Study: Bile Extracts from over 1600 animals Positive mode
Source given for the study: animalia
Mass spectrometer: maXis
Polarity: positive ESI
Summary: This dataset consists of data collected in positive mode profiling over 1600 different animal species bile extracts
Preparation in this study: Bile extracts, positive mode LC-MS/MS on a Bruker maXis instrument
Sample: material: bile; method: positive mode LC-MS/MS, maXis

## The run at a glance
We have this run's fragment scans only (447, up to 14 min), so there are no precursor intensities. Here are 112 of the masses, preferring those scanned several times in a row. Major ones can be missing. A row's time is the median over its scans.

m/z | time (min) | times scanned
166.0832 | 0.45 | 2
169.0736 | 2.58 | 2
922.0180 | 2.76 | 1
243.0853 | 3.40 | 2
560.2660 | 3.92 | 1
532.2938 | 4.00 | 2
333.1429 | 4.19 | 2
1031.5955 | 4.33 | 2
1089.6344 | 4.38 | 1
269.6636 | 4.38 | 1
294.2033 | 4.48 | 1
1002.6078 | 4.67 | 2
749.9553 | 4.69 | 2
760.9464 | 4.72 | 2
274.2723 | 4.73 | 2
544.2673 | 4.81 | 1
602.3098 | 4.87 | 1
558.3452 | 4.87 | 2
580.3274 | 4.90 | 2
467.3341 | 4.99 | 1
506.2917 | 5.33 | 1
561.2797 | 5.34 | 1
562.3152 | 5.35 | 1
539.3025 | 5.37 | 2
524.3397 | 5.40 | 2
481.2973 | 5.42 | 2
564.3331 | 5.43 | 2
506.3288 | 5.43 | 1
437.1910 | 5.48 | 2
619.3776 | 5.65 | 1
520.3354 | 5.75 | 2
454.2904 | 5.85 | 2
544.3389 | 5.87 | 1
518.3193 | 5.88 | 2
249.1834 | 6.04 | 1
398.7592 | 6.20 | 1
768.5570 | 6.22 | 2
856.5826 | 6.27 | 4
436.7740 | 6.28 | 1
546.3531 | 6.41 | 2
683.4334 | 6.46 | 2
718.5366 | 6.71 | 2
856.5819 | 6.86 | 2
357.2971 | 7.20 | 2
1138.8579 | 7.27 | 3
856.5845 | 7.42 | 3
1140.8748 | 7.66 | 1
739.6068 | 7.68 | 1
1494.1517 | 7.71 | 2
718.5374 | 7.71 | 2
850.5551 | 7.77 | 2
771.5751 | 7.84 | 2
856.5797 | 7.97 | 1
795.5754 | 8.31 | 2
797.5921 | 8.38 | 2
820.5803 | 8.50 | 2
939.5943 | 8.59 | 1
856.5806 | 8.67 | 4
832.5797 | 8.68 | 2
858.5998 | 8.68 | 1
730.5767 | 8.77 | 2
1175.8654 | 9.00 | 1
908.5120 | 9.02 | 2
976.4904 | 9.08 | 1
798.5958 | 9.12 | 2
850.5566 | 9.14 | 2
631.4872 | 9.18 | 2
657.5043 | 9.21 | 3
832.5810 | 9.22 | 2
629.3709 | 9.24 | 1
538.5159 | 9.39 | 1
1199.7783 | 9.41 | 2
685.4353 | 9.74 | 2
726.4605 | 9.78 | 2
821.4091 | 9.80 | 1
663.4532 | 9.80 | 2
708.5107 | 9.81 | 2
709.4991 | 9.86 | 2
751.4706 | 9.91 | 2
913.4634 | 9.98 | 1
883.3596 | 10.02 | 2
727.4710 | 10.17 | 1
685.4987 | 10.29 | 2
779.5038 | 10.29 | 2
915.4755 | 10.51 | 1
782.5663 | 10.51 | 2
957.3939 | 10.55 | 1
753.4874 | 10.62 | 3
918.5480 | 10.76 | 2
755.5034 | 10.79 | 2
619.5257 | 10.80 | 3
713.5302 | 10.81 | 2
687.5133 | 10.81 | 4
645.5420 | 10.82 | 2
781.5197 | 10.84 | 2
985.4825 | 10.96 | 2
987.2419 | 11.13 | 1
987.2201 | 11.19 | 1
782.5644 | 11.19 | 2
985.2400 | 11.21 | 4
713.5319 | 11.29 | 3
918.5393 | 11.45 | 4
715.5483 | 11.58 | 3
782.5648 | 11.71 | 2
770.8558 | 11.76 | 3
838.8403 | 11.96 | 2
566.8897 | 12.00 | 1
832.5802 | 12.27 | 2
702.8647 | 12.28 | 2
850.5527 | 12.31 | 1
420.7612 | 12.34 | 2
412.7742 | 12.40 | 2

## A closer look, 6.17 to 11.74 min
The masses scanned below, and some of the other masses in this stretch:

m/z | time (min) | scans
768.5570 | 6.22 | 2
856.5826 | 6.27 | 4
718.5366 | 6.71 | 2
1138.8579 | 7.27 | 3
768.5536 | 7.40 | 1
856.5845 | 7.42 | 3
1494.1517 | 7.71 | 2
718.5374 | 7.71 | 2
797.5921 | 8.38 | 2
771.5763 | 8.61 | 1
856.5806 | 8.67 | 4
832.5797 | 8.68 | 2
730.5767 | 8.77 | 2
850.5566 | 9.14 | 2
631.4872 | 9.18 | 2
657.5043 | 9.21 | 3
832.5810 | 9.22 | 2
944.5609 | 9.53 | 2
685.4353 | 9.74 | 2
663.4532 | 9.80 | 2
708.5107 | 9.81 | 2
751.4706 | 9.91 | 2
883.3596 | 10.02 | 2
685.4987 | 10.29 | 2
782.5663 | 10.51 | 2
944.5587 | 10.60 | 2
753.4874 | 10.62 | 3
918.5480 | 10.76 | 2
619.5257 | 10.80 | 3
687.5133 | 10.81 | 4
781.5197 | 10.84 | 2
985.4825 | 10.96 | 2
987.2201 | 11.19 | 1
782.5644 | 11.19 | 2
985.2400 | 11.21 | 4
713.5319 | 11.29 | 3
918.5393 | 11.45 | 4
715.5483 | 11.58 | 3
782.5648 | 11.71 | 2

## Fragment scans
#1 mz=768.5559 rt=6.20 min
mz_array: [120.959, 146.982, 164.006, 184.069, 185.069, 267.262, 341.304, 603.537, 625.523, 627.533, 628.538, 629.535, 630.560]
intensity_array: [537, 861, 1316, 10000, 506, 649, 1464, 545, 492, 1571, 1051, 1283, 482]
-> Best ion formula, uncertain: C43H79NO8P+.

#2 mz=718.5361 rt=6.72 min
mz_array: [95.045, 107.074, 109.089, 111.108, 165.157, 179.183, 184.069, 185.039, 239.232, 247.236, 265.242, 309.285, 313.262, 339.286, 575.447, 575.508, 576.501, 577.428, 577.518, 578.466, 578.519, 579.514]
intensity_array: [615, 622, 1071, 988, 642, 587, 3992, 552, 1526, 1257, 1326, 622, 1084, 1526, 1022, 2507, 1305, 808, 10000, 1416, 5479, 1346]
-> The ion is C39H77NO8P+. Likely class: Glycerophospholipids.
Assigned peaks:
m/z 339.286 C21H39O3+
m/z 577.518 C37H69O4+ (loss of C2H8NO4P)
m/z 579.514 C33H72O5P+ (loss of C6H5NO3)

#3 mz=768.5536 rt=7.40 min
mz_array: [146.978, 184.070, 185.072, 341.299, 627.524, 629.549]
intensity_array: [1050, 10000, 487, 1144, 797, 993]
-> The ion is C43H79NO8P+.

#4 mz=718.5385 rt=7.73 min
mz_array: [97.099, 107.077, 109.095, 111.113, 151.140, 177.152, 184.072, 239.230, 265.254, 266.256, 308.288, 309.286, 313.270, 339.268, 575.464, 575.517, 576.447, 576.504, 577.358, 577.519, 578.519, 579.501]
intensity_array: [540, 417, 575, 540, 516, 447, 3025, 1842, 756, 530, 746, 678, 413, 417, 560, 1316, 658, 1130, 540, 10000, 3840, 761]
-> The ion is C39H77NO8P+. Likely class: Glycerophospholipids.
Assigned peaks:
m/z 184.072 C5H15NO4P+
m/z 265.254 C18H33O+
m/z 313.270 C19H37O3+
m/z 575.464 C36H63O5+
m/z 575.517 C34H72O4P+ (loss of C5H5NO4)
m/z 577.519 C37H69O4+ (loss of C2H8NO4P)
m/z 579.501 C36H67O5+ (loss of C3H10NO3P)

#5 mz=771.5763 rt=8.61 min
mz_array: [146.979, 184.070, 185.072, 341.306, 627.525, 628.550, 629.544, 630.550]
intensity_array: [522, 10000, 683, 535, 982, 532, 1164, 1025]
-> Best ion formula, uncertain: C43H81NO8P+. The selected precursor is its M+1 isotope peak.

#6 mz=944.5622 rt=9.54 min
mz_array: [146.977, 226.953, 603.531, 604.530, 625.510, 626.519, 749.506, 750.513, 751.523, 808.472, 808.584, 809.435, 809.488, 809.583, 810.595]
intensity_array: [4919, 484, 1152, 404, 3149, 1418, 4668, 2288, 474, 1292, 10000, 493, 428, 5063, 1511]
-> [M+K]+ of C47H88NO13P; a weak lead is CCCCCC=CCC=CCCCCCCCC(=O)OC(COC(=O)CCCCCCCCCCCCCCCCC)COP(=O)(O)OCCNCC1(O)OCC(O)C(O)C1O or something close to it. This ion alone may not settle the call.

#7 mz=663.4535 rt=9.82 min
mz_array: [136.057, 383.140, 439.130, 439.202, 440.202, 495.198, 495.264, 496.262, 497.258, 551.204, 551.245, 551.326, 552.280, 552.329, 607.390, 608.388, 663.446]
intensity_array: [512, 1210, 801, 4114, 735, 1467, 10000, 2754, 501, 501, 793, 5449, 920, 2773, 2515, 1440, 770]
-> [M+H]+, C42H63O4P, CC(C)(C)c1ccc(OP(=O)(Oc2ccc(C(C)(C)C)cc2C(C)(C)C)Oc2ccc(C(C)(C)C)cc2C(C)(C)C)c(C(C)(C)C)c1, Tris(2,4-di-tert-butylphenyl)phosphate [level 2]. Class: Organic acids and derivatives > Organic phosphoric acids and derivatives.
Assigned peaks:
m/z 383.140 C22H24O4P+
m/z 439.202 C26H32O4P+
m/z 495.264 C30H40O4P+ (loss of C12H24)
m/z 551.326 C34H48O4P+ (loss of C8H16)
m/z 607.390 C38H56O4P+ (loss of C4H8)
m/z 663.446 precursor

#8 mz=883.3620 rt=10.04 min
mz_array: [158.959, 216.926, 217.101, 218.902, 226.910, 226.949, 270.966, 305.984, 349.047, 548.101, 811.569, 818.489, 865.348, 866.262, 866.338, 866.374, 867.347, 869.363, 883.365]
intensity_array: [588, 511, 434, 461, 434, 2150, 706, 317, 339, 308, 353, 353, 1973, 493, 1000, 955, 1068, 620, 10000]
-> Precursor loses NH3 to 866.338, H2O to 865.348.

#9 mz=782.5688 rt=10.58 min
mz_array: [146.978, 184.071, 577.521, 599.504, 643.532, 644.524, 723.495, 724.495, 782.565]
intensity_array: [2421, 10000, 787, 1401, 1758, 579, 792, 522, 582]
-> The ion is C42H82NNaO8P+. Likely class: Glycerophospholipids.
Assigned peaks:
m/z 723.495 C39H73NaO8P+ (loss of C3H9N)
m/z 782.565 precursor

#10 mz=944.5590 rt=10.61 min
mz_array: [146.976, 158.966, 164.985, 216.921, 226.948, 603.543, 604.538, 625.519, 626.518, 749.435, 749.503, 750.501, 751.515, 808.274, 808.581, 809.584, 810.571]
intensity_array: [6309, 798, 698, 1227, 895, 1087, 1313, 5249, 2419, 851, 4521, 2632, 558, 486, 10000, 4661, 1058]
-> Ion C47H88KNO13P+, likely [M+K]+ of C47H88NO13P; structure open. This ion alone may not settle the call.
Assigned peaks:
m/z 226.948 C6H5KO5P+
m/z 749.435 C36H71KO11P+ (loss of C11H17NO2)

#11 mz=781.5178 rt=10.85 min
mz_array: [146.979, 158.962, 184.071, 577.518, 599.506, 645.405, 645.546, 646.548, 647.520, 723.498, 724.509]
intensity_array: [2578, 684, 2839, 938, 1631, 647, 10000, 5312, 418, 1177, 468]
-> The ion is C42H79KO8P+. This ion alone may not settle the call.
Assigned peaks:
m/z 158.962 C3H5KO3P+

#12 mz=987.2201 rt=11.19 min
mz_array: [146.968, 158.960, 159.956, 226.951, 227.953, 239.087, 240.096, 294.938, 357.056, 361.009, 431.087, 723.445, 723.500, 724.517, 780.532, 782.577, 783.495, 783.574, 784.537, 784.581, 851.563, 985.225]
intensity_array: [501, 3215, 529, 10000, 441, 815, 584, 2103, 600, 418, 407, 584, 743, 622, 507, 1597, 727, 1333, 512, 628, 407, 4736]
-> Likely siloxane background ion. This scan alone may not settle the call.

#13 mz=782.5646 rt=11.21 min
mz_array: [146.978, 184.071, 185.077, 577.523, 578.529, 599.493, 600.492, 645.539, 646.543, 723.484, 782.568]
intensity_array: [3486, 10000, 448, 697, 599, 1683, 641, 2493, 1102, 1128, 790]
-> The ion is C42H82NNaO8P+. Likely class: Glycerophospholipids.
Assigned peaks:
m/z 185.077 C7H14NaO4+
m/z 577.523 C37H69O4+
m/z 782.568 precursor

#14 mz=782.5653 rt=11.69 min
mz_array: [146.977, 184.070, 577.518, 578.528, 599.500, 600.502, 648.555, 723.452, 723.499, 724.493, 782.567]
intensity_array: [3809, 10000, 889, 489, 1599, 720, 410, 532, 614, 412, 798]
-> The ion is C42H82NNaO8P+. Likely class: Glycerophospholipids.
Assigned peaks:
m/z 723.499 C39H73NaO8P+ (loss of C3H9N)
m/z 724.493 C38H72NNaO8P+ (loss of C4H10)
m/z 782.567 precursor

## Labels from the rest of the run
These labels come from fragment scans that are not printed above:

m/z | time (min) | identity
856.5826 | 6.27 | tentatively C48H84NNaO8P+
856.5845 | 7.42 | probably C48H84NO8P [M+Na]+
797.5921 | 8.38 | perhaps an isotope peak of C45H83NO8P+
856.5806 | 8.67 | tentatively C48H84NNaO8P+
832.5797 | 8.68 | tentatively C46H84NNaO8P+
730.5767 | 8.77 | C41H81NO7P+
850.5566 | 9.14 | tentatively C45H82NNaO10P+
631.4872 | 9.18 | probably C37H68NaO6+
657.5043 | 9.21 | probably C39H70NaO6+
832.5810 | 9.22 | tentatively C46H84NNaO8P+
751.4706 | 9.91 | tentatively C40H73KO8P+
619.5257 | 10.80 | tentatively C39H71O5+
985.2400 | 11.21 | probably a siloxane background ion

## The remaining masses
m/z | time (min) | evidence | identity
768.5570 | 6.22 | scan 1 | tentatively C43H79NO8P+
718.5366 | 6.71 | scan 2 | C39H77NO8P+
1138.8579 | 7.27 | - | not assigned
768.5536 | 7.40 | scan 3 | probably C43H79NO8P+
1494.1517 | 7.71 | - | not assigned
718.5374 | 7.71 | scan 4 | C39H77NO8P+
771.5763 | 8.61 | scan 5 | perhaps an isotope peak of C43H81NO8P+
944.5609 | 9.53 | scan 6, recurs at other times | tentatively CCCCCC=CCC=CCCCCCCCC(=O)OC(COC(=O)CCCCCCCCCCCCCCCCC)COP(=O)(O)OCCNCC1(O)OCC(O)C(O)C1O or an isomer, C47H88NO13P [M+K]+ (perhaps background, or a peak's tail)
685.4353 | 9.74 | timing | probably [M+Na]+ of the molecule that gives 663.4532 (putatively Tris(2,4-di-tert-butylphenyl)phosphate), usually a lab contaminant
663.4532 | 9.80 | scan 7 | putatively Tris(2,4-di-tert-butylphenyl)phosphate, C42H63O4P [M+H]+, usually a lab contaminant
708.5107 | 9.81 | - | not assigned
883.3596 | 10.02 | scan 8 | not assigned
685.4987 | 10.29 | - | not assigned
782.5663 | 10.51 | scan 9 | C42H82NNaO8P+
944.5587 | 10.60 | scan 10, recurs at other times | probably C47H88NO13P [M+K]+ (perhaps background, or a peak's tail)
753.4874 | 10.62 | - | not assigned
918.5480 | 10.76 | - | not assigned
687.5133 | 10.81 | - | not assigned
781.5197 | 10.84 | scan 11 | probably C42H79KO8P+
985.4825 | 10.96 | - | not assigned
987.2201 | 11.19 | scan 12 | probably a siloxane background ion
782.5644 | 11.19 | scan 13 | C42H82NNaO8P+
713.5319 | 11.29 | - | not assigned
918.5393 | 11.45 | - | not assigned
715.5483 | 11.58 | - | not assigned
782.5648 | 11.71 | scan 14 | C42H82NNaO8P+

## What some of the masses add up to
- At 9.80 min, 2 masses probably come from one molecule, putatively Tris(2,4-di-tert-butylphenyl)phosphate (C42H63O4P), usually a lab contaminant: 663.4532 [M+H]+ and 685.4353 [M+Na]+.